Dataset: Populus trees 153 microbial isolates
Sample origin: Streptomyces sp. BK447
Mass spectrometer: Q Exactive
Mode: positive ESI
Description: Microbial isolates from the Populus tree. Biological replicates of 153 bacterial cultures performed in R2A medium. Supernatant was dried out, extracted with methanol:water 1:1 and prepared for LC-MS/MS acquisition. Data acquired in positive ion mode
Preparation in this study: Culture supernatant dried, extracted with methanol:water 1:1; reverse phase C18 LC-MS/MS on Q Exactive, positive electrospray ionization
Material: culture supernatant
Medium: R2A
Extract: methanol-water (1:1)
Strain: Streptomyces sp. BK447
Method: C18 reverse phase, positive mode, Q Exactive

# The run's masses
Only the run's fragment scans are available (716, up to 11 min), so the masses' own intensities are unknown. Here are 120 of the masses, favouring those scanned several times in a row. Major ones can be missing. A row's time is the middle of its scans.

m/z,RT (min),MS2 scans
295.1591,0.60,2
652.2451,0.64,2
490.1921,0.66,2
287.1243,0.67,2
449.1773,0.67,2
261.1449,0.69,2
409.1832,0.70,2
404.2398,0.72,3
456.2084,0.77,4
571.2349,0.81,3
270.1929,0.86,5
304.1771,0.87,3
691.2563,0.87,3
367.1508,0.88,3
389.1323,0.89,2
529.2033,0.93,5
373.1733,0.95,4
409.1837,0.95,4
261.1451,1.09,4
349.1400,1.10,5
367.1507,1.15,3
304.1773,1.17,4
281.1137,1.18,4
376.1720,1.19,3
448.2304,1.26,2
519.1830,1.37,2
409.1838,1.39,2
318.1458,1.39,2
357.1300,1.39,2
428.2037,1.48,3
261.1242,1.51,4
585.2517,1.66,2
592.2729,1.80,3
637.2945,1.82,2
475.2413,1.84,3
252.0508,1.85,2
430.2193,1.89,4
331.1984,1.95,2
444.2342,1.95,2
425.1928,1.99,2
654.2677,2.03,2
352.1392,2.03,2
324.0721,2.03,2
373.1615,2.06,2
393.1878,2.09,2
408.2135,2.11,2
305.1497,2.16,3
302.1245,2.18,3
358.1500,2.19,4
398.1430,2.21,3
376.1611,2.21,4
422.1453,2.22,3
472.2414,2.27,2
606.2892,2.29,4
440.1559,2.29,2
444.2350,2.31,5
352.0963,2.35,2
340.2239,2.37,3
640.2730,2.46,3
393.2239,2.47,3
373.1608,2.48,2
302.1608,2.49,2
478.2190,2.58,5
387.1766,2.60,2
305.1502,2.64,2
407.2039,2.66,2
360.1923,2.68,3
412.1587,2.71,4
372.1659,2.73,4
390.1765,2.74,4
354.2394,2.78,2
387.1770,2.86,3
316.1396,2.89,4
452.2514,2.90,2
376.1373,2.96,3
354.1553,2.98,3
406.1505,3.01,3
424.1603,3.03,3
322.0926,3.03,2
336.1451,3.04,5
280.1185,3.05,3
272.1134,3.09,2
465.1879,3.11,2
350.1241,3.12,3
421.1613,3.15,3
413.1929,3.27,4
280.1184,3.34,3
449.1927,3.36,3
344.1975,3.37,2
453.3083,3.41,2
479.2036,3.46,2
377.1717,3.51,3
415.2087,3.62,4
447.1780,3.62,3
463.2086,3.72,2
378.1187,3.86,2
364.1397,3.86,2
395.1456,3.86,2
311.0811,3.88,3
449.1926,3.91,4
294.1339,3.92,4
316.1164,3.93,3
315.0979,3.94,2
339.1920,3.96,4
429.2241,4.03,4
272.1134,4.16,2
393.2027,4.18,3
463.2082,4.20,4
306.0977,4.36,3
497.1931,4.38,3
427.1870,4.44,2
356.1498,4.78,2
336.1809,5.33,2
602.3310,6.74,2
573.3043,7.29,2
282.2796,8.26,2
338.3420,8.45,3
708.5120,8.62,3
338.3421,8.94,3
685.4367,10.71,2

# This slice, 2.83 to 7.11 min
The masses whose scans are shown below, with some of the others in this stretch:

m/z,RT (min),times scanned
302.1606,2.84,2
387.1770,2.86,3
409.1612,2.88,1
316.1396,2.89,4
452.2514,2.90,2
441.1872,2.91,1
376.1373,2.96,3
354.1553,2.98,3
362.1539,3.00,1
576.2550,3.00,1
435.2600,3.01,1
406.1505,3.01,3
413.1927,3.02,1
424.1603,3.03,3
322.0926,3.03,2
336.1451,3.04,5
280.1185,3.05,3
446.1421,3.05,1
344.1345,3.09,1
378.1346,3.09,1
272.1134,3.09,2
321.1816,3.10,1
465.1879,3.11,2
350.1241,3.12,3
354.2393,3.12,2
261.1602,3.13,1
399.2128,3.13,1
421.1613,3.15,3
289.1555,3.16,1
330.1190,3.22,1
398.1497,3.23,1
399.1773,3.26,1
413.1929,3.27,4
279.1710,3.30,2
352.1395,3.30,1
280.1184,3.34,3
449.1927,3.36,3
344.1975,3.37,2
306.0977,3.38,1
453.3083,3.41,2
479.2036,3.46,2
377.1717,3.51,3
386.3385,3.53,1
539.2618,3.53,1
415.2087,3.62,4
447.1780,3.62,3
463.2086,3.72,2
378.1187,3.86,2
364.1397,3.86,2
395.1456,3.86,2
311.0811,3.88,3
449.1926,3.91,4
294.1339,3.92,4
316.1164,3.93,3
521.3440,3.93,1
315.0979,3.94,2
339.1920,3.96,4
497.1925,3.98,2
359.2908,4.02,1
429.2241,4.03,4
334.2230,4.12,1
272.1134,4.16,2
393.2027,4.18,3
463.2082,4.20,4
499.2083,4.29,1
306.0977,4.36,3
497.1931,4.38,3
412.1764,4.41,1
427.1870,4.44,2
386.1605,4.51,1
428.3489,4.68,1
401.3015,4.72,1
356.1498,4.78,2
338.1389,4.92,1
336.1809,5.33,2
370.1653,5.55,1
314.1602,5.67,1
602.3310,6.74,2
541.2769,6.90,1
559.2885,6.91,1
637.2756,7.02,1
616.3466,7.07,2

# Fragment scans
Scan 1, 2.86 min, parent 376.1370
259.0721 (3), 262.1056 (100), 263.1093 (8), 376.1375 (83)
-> Ion formula probably C17H23NNaO7+. (p = 0.67).
Assigned peaks:
262.1056 C12H17NNaO4+
376.1375 C17H23NNaO7+ precursor

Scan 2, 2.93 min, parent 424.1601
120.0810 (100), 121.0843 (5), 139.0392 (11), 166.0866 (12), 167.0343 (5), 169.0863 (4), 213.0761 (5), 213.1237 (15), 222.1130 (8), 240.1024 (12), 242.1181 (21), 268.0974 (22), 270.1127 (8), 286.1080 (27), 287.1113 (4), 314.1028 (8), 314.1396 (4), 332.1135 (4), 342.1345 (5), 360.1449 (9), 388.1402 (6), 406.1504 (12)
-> Likely formula C20H25NO9 ([M+H]+, ion C20H26NO9+). (p = 0.90). Likely class: Carboxylic acids and derivatives.
Assigned peaks:
139.0392 C7H7O3+
166.0866 C9H12NO2+
167.0343 C8H7O4+
169.0863 C9H13O3+
213.0761 C10H13O5+
222.1130 C12H16NO3+
240.1024 C15H14NO2+
242.1181 C15H16NO2+
270.1127 C16H16NO3+
286.1080 C16H16NO4+
314.1028 C17H16NO5+
342.1345 C19H20NO5+
360.1449 C19H22NO6+
388.1402 C20H22NO7+
406.1504 C20H24NO8+

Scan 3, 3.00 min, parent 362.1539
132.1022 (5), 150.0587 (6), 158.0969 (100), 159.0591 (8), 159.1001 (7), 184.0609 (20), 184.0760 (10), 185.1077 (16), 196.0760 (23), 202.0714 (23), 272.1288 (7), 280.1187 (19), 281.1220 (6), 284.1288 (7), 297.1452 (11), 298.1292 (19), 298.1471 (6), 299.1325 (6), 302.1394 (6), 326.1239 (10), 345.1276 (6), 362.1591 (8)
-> Reads as calcium adduct ion (CaC14H30N2O4S+). (p = 0.61)

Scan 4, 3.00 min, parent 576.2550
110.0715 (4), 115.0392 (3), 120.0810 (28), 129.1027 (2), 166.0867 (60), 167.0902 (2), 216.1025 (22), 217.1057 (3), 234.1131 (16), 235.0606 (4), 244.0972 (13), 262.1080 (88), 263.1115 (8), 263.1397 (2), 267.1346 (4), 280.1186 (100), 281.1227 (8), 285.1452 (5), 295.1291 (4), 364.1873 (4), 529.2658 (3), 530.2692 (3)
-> Ion formula probably C28H38N3O10+. (p = 0.56).
Assigned peaks:
166.0867 C9H12NO2+
216.1025 C13H14NO2+
234.1131 C13H16NO3+
244.0972 C14H14NO3+
262.1080 C14H16NO4+
280.1186 C14H18NO5+
285.1452 C13H21N2O5+
364.1873 C18H26N3O5+

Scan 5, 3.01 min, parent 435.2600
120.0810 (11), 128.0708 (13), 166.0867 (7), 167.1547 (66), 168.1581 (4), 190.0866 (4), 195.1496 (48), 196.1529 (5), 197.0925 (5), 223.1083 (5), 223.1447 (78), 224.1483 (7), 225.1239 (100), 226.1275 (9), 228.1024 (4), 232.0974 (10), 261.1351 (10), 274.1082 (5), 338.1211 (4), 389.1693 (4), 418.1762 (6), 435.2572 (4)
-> Likely formula C22H34N4O5 ([M+H]+, ion C22H35N4O5+). (p = 0.80).
Assigned peaks:
128.0708 C6H10NO2+
166.0867 C9H12NO2+
167.1547 C10H19N2+
190.0866 C11H12NO2+
195.1496 C11H19N2O+
197.0925 C9H13N2O3+
223.1083 C11H15N2O3+
223.1447 C12H19N2O2+
225.1239 C11H17N2O3+
232.0974 C13H14NO3+
261.1351 C13H17N4O2+
274.1082 C15H16NO4+
435.2572 C22H35N4O5+ precursor

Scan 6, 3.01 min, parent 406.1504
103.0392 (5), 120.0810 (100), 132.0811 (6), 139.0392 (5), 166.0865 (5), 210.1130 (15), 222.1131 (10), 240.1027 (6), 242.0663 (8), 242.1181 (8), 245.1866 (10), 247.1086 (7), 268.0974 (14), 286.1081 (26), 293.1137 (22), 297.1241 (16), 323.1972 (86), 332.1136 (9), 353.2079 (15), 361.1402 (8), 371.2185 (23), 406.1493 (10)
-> Elutes with scan 2, and the two masses fit one molecule, C20H25NO9, as [M+H]+ there and [M+H-H2O]+ here. So this ion is probably C20H24NO8+.

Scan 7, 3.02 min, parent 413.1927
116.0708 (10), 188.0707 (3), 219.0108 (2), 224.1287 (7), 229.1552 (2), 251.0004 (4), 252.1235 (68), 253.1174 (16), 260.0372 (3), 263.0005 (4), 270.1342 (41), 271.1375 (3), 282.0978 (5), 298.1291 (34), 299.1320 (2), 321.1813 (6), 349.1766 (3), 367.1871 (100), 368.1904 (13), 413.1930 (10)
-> Likely formula C19H28N2O8 ([M+H]+, ion C19H29N2O8+). (p = 0.90). Likely class: Carboxylic acids and derivatives.
Assigned peaks:
116.0708 C5H10NO2+
224.1287 C12H18NO3+
252.1235 C13H18NO4+
270.1342 C13H20NO5+
282.0978 C13H16NO6+
298.1291 C14H20NO6+
321.1813 C17H25N2O4+
367.1871 C18H27N2O6+
413.1930 C19H29N2O8+ precursor

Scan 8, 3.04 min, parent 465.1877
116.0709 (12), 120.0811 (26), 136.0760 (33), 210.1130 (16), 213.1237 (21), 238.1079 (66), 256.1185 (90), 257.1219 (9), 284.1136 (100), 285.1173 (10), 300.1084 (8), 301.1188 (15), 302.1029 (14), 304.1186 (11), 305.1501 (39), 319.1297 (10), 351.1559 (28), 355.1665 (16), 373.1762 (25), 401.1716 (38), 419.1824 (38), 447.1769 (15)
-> Likely formula C22H28N2O9 ([M+H]+, ion C22H29N2O9+). (p = 0.82).
Assigned peaks:
116.0709 C5H10NO2+
136.0760 C8H10NO+
210.1130 C11H16NO3+
213.1237 C10H17N2O3+
238.1079 C12H16NO4+
256.1185 C12H18NO5+
284.1136 C13H18NO6+
300.1084 C13H18NO7+
301.1188 C16H17N2O4+
302.1029 C16H16NO5+
304.1186 C16H18NO5+
305.1501 C16H21N2O4+
319.1297 C16H19N2O5+
351.1559 C17H23N2O6+
355.1665 C20H23N2O4+
373.1762 C20H25N2O5+
401.1716 C21H25N2O6+
419.1824 C21H27N2O7+
447.1769 C22H27N2O8+

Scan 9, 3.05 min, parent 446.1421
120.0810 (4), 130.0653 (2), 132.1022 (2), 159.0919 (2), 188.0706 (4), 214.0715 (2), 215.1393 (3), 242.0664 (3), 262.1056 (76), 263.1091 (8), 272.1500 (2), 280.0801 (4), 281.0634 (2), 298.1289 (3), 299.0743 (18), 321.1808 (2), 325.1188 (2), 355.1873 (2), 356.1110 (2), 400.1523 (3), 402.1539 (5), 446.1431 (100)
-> Comes out with scan 2, and together they fit one molecule, C20H25NO9, as [M+H]+ there and [M+Na]+ here. That would make the ion C20H25NNaO9+.
Assigned peaks:
188.0706 C11H10NO2+
242.0664 C10H12NO6+
262.1056 C12H17NNaO4+
280.0801 C11H15NNaO6+
298.1289 C14H20NO6+
299.0743 C11H16NaO8+
402.1539 C19H25NNaO7+
446.1431 C20H25NNaO9+ precursor

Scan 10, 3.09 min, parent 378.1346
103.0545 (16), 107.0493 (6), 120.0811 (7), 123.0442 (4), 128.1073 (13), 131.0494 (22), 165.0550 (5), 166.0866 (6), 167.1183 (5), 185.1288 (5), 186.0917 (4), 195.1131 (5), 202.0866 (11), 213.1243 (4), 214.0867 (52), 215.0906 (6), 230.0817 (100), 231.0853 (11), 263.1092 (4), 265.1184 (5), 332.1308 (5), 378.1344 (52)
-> Ion formula probably C22H20NO5+. (p = 0.53).
Assigned peaks:
103.0545 C8H7+
107.0493 C7H7O+
131.0494 C9H7O+
165.0550 C9H9O3+
166.0866 C9H12NO2+
202.0866 C12H12NO2+
214.0867 C13H12NO2+
230.0817 C13H12NO3+
378.1344 C22H20NO5+ precursor

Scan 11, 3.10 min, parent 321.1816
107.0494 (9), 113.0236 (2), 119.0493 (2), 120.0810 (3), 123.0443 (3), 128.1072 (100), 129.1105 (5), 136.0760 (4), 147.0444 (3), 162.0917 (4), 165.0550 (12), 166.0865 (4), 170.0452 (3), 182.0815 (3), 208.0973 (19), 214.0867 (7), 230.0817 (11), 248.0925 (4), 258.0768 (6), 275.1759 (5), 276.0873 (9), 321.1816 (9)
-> Likely formula C17H24N2O4 ([M+H]+, ion C17H25N2O4+). (p = 0.80).
Assigned peaks:
107.0494 C7H7O+
128.1072 C7H14NO+
136.0760 C8H10NO+
165.0550 C9H9O3+
208.0973 C11H14NO3+
275.1759 C16H23N2O2+
321.1816 C17H25N2O4+ precursor

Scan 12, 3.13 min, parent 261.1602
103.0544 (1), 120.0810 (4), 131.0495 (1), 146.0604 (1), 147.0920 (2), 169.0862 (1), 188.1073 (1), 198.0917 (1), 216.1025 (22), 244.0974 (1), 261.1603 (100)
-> Mass differences fit C2H7N to 216.1025. Tentative formulas, best first: C15H21N2O2+ 0.88. Under C15H21N2O2+: assigned product ions: 216.1025 C13H14NO2+, 198.0917 C13H12NO+, 147.0920 C9H11N2+, 131.0495 C9H7O+. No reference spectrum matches.

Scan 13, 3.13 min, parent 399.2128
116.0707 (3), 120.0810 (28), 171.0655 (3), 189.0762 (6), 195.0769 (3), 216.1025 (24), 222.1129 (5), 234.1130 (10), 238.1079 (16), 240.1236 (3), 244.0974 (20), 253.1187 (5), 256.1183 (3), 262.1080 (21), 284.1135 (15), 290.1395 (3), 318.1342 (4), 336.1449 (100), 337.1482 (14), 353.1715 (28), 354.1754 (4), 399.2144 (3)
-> Ion formula probably C19H31N2O7+. (p = 0.55).
Assigned peaks:
189.0762 C8H13O5+
216.1025 C13H14NO2+
222.1129 C12H16NO3+
234.1130 C13H16NO3+
238.1079 C12H16NO4+
253.1187 C12H17N2O4+
284.1135 C13H18NO6+
336.1449 C17H22NO6+
353.1715 C17H25N2O6+
399.2144 C19H31N2O7+ precursor

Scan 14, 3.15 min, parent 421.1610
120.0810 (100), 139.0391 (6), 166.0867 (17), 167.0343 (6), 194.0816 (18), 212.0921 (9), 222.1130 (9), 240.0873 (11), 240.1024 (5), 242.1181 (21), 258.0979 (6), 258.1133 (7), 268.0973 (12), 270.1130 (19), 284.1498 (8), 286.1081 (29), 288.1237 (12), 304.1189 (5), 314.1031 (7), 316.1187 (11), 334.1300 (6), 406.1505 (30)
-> Ion formula probably C20H25N2O8+. (p = 0.71).
Assigned peaks:
139.0391 C7H7O3+
166.0867 C9H12NO2+
167.0343 C8H7O4+
194.0816 C10H12NO3+
212.0921 C10H14NO4+
222.1130 C12H16NO3+
240.0873 C11H14NO5+
240.1024 C15H14NO2+
242.1181 C15H16NO2+
258.0979 C11H16NO6+
258.1133 C15H16NO3+
268.0973 C16H14NO3+
270.1130 C16H16NO3+
284.1498 C14H22NO5+
286.1081 C16H16NO4+
288.1237 C16H18NO4+
304.1189 C16H18NO5+
314.1031 C17H16NO5+
316.1187 C17H18NO5+
334.1300 C17H20NO6+

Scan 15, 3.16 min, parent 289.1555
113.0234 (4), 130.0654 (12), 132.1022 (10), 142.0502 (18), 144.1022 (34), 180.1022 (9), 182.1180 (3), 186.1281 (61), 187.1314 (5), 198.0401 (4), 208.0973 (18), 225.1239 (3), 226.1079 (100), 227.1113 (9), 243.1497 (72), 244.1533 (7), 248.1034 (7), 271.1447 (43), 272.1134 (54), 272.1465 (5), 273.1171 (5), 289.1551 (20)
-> Likely formula C16H20N2O3 ([M+H]+, ion C16H21N2O3+). (p = 0.97). Likely class: Carboxylic acids and derivatives.
Assigned peaks:
113.0234 C5H5O3+
130.0654 C9H8N+
132.1022 C6H14NO2+
142.0502 C6H8NO3+
144.1022 C7H14NO2+
180.1022 C10H14NO2+
186.1281 C13H16N+
208.0973 C11H14NO3+
243.1497 C15H19N2O+
271.1447 C16H19N2O2+
289.1551 C16H21N2O3+ precursor

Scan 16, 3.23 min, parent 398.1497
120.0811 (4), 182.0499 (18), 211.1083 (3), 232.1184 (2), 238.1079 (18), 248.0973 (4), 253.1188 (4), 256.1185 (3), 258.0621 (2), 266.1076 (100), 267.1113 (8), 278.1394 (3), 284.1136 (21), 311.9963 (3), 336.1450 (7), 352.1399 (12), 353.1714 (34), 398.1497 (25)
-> Tentatively 2-Methylthioribosyl-trans-zeatin, CSc1nc(NCC=C(C)CO)c2ncn(C3OC(CO)C(O)C3O)c2n1 (C16H23N5O5S, [M+H]+). This scan alone may not settle the call. (p = 0.64).
Assigned peaks:
182.0499 C6H8N5S+
238.1079 C12H16NO4+
248.0973 C11H14N5S+
253.1188 C12H17N2O4+
266.1076 C11H16N5OS+
284.1136 C14H14N5O2+
398.1497 C16H24N5O5S+ precursor
Structure candidates for C16H23N5O5S [M+H]+, most likely first:
0.64 2-Methylthioribosyl-trans-zeatin, CSc1nc(NCC=C(C)CO)c2ncn(C3OC(CO)C(O)C3O)c2n1
0.36 something else

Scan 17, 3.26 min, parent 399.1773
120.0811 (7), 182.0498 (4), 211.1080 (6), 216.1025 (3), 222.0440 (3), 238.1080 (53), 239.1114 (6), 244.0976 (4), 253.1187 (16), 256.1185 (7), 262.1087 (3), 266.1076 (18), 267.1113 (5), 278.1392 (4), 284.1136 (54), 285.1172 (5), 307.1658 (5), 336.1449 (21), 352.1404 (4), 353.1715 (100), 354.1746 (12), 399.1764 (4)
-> Ion formula probably C18H27N2O8+. (p = 0.53).
Assigned peaks:
211.1080 C10H15N2O3+
238.1080 C12H16NO4+
253.1187 C12H17N2O4+
256.1185 C12H18NO5+
278.1392 C15H20NO4+
284.1136 C13H18NO6+
307.1658 C16H23N2O4+
336.1449 C17H22NO6+
353.1715 C17H25N2O6+
399.1764 C18H27N2O8+ precursor

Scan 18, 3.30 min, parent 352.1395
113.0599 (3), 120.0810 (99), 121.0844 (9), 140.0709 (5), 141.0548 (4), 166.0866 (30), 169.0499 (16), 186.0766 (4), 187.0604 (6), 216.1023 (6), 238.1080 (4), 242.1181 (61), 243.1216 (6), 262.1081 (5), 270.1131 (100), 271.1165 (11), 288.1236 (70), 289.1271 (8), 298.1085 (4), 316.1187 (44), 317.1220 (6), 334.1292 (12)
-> Tentatively O=C(O)CCC(CCC(=O)NC(Cc1ccccc1)C(=O)O)C(=O)O or a related isomer (C17H21NO7, [M+H]+). (p = 0.50). Likely class: Carboxylic acids and derivatives.
Assigned peaks:
140.0709 C7H10NO2+
166.0866 C9H12NO2+
169.0499 C8H9O4+
187.0604 C8H11O5+
216.1023 C13H14NO2+
242.1181 C15H16NO2+
262.1081 C14H16NO4+
270.1131 C16H16NO3+
288.1236 C16H18NO4+
316.1187 C17H18NO5+
334.1292 C17H20NO6+

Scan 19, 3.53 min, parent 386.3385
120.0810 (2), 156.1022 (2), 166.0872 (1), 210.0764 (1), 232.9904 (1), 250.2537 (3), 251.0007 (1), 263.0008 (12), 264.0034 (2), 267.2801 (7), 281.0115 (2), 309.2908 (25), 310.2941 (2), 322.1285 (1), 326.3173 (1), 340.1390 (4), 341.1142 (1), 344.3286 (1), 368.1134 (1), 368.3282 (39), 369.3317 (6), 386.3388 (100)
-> Likely formula C21H43N3O3 ([M+H]+, ion C21H44N3O3+). (p = 0.71). Likely class: Carboxylic acids and derivatives.
Assigned peaks:
156.1022 C8H14NO2+
250.2537 C17H32N+
267.2801 C17H35N2+
309.2908 C19H37N2O+
368.3282 C21H42N3O2+
386.3388 C21H44N3O3+ precursor

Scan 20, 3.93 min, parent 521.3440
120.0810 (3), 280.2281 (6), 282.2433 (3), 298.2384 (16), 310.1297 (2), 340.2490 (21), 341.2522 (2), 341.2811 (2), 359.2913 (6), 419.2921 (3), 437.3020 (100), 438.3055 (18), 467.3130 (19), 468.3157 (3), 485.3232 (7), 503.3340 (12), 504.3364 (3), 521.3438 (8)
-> Mass differences fit H2O to 503.3340, 3 H2O to 467.3130. Tentative formulas, best first: C25H49N2O9+ 0.83. The first would be C25H48N2O9 as [M+H]+. Under C25H49N2O9+: fragment formulas: 503.3340 C25H47N2O8+, 485.3232 C25H45N2O7+, 467.3130 C25H43N2O6+, 437.3020 C24H41N2O5+, 359.2913 C19H39N2O4+, 340.2490 C19H34NO4+, 298.2384 C17H32NO3+, 280.2281 C17H30NO2+. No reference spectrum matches.

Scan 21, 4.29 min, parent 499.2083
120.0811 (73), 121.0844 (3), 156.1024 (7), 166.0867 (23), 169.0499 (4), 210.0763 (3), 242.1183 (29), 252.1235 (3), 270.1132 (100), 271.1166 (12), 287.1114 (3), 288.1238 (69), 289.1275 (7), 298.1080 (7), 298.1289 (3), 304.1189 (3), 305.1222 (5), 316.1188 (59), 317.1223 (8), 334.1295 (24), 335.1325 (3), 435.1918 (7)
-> Ion formula probably C26H31N2O8+. (p = 0.77).
Assigned peaks:
156.1024 C8H14NO2+
166.0867 C9H12NO2+
242.1183 C15H16NO2+
270.1132 C16H16NO3+
288.1238 C16H18NO4+
298.1080 C17H16NO4+
305.1222 C13H21O8+
316.1188 C17H18NO5+
334.1295 C17H20NO6+
435.1918 C25H27N2O5+
Structure candidates for C26H30N2O8 [M+H]+, most likely first:
0.13 CCOC(=O)c1cc2cc3c(cc2oc1=O)N(CCCC(=O)ON1C(=O)CCC1=O)C(C)(C)CC3C
0.87 something else

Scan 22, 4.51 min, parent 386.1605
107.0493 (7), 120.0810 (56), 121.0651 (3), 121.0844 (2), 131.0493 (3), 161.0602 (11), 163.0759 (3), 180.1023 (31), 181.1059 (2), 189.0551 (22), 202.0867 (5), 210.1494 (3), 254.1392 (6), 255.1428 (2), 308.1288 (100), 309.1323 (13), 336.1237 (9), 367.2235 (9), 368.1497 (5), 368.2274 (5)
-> Likely formula C21H23NO6 ([M+H]+, ion C21H24NO6+). (p = 1.00). Likely class: Carboxylic acids and derivatives.
Assigned peaks:
107.0493 C7H7O+
161.0602 C10H9O2+
180.1023 C10H14NO2+
189.0551 C11H9O3+
202.0867 C12H12NO2+
254.1392 C13H20NO4+
308.1288 C19H18NO3+
336.1237 C20H18NO4+
368.1497 C21H22NO5+
Structure candidates for C21H23NO6 [M+H]+, most likely first:
0.10 COC(=O)C(Cc1ccccc1)NC(=O)C(CC(=O)O)Cc1ccc(O)cc1 (in silico)
0.90 something else

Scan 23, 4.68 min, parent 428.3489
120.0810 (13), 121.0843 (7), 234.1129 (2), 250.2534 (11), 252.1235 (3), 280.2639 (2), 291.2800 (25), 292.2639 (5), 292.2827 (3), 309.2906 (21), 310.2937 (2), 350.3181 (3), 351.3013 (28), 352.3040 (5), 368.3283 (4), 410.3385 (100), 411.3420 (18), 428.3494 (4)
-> Ion formula probably C23H46N3O4+. (p = 0.51).
Assigned peaks:
250.2534 C17H32N+
291.2800 C19H35N2+
292.2639 C19H34NO+
309.2906 C19H37N2O+
351.3013 C21H39N2O2+
368.3283 C21H42N3O2+
410.3385 C23H44N3O3+
428.3494 C23H46N3O4+ precursor

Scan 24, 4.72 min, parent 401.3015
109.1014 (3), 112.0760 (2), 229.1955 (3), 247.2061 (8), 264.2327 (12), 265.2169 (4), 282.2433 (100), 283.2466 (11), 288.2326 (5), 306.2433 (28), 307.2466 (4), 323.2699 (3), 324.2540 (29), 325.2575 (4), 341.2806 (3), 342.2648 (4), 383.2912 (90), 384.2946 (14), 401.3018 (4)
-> Formula C21H40N2O5 ([M+H]+), rings plus double bonds: 3. No structure assigned.
Assigned peaks:
264.2327 C17H30NO+
265.2169 C17H29O2+
282.2433 C17H32NO2+
288.2326 C19H30NO+
306.2433 C19H32NO2+
324.2540 C19H34NO3+
383.2912 C21H39N2O4+
401.3018 C21H41N2O5+ precursor

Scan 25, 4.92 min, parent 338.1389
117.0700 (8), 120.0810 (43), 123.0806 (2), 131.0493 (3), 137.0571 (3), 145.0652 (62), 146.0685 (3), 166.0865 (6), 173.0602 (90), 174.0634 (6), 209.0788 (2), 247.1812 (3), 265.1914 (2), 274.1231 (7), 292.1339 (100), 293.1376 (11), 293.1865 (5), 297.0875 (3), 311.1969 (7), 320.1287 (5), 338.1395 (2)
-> Ion formula C20H20NO4+; adduct and structure open. (p = 1.00). Likely class: Carboxylic acids and derivatives.
Assigned peaks:
117.0700 C9H9+
145.0652 C10H9O+
166.0865 C9H12NO2+
173.0602 C11H9O2+
274.1231 C19H16NO+
292.1339 C19H18NO2+
320.1287 C20H18NO3+
338.1395 C20H20NO4+ precursor

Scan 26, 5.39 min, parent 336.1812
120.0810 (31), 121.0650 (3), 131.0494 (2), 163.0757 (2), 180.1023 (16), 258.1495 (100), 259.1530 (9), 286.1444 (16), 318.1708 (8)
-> Likely formula C18H25NO5 ([M+H]+, ion C18H26NO5+). (p = 0.99). Likely class: Carboxylic acids and derivatives.
Assigned peaks:
180.1023 C10H14NO2+
258.1495 C16H20NO2+
286.1444 C17H20NO3+
318.1708 C18H24NO4+
Structure candidates for C18H25NO5 [M+H]+, most likely first:
0.14 COC(=O)C(Cc1ccccc1)NC(=O)C(CC(=O)O)CC(C)C (in silico)
0.86 something else

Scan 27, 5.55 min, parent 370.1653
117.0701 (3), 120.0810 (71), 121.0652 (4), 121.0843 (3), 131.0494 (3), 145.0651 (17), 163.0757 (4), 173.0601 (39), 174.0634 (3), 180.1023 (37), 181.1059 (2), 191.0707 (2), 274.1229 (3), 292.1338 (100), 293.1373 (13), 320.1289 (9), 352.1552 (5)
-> Ion formula C21H24NO5+; adduct and structure open. (p = 1.00). Likely class: Carboxylic acids and derivatives.
Assigned peaks:
121.0652 C8H9O+
145.0651 C10H9O+
163.0757 C10H11O2+
173.0601 C11H9O2+
180.1023 C10H14NO2+
292.1338 C19H18NO2+
320.1289 C20H18NO3+
352.1552 C21H22NO4+

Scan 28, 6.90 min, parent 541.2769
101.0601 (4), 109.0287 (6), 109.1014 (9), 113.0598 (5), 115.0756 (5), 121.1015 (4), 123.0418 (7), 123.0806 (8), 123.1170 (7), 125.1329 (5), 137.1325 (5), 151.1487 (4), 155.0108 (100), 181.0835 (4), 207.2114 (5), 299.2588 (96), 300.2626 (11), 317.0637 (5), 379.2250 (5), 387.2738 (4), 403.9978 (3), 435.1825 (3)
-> Ion formula C24H46O11P+; adduct and structure open. This ion alone may not settle the call. (p = 0.94).
Assigned peaks:
101.0601 C5H9O2+
109.0287 C6H5O2+
109.1014 C8H13+
113.0598 C6H9O2+
115.0756 C6H11O2+
121.1015 C9H13+
123.0806 C8H11O+
123.1170 C9H15+
125.1329 C9H17+
137.1325 C10H17+
155.0108 C3H8O5P+
207.2114 C15H27+
299.2588 C18H35O3+
317.0637 C9H18O10P+
379.2250 C18H36O6P+
387.2738 C21H39O6+

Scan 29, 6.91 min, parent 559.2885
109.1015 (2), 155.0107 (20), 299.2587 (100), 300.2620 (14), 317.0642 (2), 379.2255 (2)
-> Ion formula C24H48O12P+; adduct and structure open. (p = 0.99). Likely class: Glycerophospholipids.
Assigned peaks:
155.0107 C3H8O5P+
299.2587 C18H35O3+

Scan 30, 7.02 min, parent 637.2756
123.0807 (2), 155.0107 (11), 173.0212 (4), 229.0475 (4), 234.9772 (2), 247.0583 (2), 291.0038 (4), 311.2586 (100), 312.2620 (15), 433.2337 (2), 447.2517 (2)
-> Ion formula C27H51KO12P+; adduct and structure open. This ion alone may not settle the call. (p = 0.91).
Assigned peaks:
311.2586 C19H35O3+

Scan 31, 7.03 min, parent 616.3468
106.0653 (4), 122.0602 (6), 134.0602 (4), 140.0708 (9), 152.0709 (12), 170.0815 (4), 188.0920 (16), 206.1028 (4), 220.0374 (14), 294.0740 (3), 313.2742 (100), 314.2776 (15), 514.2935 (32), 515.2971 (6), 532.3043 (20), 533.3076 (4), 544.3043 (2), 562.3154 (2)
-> Likely formula C27H54NO12P ([M+H]+, ion C27H55NO12P+). (p = 0.91). Likely class: Glycerophospholipids.
Assigned peaks:
122.0602 C7H8NO+
140.0708 C7H10NO2+
152.0709 C8H10NO2+
188.0920 C8H14NO4+
206.1028 C8H16NO5+
220.0374 C7H11NO5P+
313.2742 C19H37O3+
514.2935 C26H45NO7P+
532.3043 C26H47NO8P+
Structure candidates for C27H54NO12P [M+H]+, most likely first:
0.41 CCCCCCCCCCCCCCCC(=O)OCC(O)COP(=O)(O)OCCNCC1(O)OCC(O)C(O)C1O
0.13 CCCCCCCCCCCCCCCC(=O)OC(CO)COP(=O)(O)OCCNCC1(O)OCC(O)C(O)C1O
0.46 something else

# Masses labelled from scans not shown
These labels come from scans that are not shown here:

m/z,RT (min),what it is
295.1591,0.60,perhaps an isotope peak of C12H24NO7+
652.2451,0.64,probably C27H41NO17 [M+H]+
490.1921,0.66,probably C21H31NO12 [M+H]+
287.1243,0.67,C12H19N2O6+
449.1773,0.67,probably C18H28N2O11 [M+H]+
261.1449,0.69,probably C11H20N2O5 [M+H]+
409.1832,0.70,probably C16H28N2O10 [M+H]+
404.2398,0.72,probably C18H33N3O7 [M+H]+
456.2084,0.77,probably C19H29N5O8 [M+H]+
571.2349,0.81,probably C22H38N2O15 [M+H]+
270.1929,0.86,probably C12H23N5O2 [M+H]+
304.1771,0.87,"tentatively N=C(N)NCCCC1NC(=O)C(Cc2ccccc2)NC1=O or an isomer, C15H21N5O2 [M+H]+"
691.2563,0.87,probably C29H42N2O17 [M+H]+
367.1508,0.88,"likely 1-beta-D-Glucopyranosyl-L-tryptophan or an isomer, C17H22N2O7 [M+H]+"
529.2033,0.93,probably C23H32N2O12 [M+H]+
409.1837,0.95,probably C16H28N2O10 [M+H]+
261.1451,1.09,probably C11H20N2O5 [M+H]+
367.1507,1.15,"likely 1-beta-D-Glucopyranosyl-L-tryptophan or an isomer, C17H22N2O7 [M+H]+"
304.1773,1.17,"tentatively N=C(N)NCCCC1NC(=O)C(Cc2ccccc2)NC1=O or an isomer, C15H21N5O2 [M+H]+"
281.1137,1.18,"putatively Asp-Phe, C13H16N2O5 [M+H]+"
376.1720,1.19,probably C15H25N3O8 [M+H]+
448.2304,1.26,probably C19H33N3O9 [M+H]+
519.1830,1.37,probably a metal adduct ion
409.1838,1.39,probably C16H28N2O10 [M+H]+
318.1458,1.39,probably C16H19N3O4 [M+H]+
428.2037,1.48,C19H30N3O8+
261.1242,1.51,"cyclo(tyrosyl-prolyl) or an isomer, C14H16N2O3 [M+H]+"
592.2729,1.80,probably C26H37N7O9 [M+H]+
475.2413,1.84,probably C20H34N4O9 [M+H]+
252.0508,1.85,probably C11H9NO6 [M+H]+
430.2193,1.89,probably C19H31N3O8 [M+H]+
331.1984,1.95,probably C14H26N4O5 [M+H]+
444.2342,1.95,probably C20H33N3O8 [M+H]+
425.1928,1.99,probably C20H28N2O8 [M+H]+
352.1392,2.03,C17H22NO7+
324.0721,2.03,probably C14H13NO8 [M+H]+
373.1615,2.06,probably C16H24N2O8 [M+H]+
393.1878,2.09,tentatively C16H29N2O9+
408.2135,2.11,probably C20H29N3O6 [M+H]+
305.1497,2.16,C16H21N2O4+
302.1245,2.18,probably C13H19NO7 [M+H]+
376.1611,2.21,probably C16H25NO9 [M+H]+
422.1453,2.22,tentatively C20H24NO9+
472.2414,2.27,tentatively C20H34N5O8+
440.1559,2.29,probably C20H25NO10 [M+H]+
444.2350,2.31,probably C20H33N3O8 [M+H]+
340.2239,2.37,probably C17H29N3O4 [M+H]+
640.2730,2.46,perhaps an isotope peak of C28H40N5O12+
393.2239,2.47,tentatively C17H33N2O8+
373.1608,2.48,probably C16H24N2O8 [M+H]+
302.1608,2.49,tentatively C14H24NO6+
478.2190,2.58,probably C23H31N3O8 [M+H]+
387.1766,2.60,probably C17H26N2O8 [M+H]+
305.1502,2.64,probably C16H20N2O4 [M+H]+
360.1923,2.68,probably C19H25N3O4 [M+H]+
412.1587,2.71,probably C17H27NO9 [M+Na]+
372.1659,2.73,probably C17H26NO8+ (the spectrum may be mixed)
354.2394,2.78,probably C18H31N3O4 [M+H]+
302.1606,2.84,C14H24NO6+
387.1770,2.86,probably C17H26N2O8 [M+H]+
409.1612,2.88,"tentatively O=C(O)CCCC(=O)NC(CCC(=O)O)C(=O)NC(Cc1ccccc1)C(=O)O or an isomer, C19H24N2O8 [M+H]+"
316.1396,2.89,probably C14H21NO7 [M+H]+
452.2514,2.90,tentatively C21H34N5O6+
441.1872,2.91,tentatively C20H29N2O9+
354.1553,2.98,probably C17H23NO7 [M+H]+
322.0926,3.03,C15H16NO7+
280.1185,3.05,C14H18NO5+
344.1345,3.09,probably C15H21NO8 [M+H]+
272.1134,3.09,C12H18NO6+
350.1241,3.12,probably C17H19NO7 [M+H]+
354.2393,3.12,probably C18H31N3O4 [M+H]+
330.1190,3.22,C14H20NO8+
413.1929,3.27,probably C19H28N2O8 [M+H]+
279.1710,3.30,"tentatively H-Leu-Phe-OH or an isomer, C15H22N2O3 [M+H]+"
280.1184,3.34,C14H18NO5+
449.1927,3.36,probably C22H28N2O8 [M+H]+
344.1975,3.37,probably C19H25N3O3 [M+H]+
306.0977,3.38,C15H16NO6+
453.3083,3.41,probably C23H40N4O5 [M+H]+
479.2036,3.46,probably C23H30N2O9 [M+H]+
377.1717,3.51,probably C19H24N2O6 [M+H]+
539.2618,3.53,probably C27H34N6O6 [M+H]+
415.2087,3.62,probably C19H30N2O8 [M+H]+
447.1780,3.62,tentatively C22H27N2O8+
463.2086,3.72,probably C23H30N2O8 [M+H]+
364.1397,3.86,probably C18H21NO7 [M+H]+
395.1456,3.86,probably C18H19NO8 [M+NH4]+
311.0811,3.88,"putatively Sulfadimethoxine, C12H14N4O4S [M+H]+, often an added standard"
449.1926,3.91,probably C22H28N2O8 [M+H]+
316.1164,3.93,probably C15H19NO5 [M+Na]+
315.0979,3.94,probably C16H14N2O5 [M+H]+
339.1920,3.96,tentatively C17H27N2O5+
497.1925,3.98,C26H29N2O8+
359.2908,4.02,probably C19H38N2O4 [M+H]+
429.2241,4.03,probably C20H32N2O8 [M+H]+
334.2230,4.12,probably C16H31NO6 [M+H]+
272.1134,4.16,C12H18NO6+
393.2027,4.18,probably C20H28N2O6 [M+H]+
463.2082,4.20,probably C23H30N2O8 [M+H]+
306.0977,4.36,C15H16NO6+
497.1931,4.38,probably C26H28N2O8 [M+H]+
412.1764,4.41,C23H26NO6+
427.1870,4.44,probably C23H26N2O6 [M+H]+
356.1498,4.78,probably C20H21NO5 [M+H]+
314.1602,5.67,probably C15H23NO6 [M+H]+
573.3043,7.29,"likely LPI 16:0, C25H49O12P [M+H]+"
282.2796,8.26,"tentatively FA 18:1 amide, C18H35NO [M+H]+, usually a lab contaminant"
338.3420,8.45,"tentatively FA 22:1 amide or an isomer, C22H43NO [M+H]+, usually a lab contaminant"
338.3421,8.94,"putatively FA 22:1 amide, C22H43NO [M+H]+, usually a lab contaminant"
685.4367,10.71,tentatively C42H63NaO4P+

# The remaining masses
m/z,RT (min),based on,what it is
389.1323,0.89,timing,probably [M+Na]+ of the molecule that gives 367.1508 (likely 1-beta-D-Glucopyranosyl-L-tryptophan or an isomer)
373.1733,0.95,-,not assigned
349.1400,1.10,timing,probably [M+H-H2O]+ of the molecule that gives 367.1507 (likely 1-beta-D-Glucopyranosyl-L-tryptophan or an isomer)
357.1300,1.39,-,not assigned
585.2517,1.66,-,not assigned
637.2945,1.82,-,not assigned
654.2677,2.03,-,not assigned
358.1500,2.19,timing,probably [M+H-H2O]+ of the molecule that gives 376.1611 (C16H25NO9)
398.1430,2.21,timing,probably [M+Na]+ of the molecule that gives 376.1611 (C16H25NO9)
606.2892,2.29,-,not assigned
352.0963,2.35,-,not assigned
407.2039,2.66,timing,probably [M+NH4]+ of the molecule that gives 412.1587 (C17H27NO9)
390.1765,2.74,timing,probably [M+H]+ of the molecule that gives 412.1587 (C17H27NO9)
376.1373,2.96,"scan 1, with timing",probably [M+Na]+ of the molecule that gives 354.1553 (C17H23NO7)
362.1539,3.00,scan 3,probably a calcium adduct ion
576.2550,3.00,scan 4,tentatively C28H38N3O10+
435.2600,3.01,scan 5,probably C22H34N4O5 [M+H]+
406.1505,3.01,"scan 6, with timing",probably [M+H-H2O]+ of the molecule that gives 424.1603 (C20H25NO9)
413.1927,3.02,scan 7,probably C19H28N2O8 [M+H]+
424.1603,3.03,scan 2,probably C20H25NO9 [M+H]+
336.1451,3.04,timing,probably [M+H-H2O]+ of the molecule that gives 354.1553 (C17H23NO7)
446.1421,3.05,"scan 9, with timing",probably [M+Na]+ of the molecule that gives 424.1603 (C20H25NO9)
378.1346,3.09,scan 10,tentatively C22H20NO5+
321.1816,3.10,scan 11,probably C17H24N2O4 [M+H]+
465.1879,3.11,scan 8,probably C22H28N2O9 [M+H]+
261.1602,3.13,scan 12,not assigned
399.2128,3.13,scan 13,tentatively C19H31N2O7+
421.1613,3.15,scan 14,tentatively C20H25N2O8+
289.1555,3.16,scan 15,probably C16H20N2O3 [M+H]+
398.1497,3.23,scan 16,"tentatively 2-Methylthioribosyl-trans-zeatin, C16H23N5O5S [M+H]+"
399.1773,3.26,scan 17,tentatively C18H27N2O8+
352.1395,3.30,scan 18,"tentatively O=C(O)CCC(CCC(=O)NC(Cc1ccccc1)C(=O)O)C(=O)O or an isomer, C17H21NO7 [M+H]+"
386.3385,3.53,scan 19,probably C21H43N3O3 [M+H]+
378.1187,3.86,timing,probably [M+H]+ of the molecule that gives 395.1456 (C18H19NO8)
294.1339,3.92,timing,probably [M+H]+ of the molecule that gives 316.1164 (C15H19NO5)
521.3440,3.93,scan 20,not assigned
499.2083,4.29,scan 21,tentatively C26H31N2O8+
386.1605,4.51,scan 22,probably C21H23NO6 [M+H]+
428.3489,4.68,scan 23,tentatively C23H46N3O4+
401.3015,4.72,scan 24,probably C21H40N2O5 [M+H]+
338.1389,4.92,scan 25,C20H20NO4+
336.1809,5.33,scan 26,probably C18H25NO5 [M+H]+
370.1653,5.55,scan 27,C21H24NO5+
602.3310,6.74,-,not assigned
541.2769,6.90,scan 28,probably C24H46O11P+
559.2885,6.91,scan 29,C24H48O12P+
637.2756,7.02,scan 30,probably C27H51KO12P+
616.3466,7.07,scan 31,probably C27H54NO12P [M+H]+
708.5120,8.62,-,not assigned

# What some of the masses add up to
- At 0.88 min, 2 masses probably come from one molecule, likely 1-beta-D-Glucopyranosyl-L-tryptophan or an isomer (C17H22N2O7): 367.1508 [M+H]+ and 389.1323 [M+Na]+.
- At 1.15 min, 2 masses probably come from one molecule, likely 1-beta-D-Glucopyranosyl-L-tryptophan or an isomer (C17H22N2O7): 367.1507 [M+H]+ and 349.1400 [M+H-H2O]+.
- At 2.21 min, 3 masses probably come from one molecule, C16H25NO9: 376.1611 [M+H]+, 398.1430 [M+Na]+ and 358.1500 [M+H-H2O]+.
- At 2.71 min, 3 masses probably come from one molecule, C17H27NO9: 412.1587 [M+Na]+, 390.1765 [M+H]+ and 407.2039 [M+NH4]+.
- At 2.98 min, 3 masses probably come from one molecule, C17H23NO7: 354.1553 [M+H]+, 376.1373 [M+Na]+ and 336.1451 [M+H-H2O]+.
- At 3.03 min, 3 masses probably come from one molecule, C20H25NO9: 424.1603 [M+H]+, 446.1421 [M+Na]+ and 406.1505 [M+H-H2O]+.
- At 3.86 min, 2 masses probably come from one molecule, C18H19NO8: 395.1456 [M+NH4]+ and 378.1187 [M+H]+.
- At 3.93 min, 2 masses probably come from one molecule, C15H19NO5: 316.1164 [M+Na]+ and 294.1339 [M+H]+.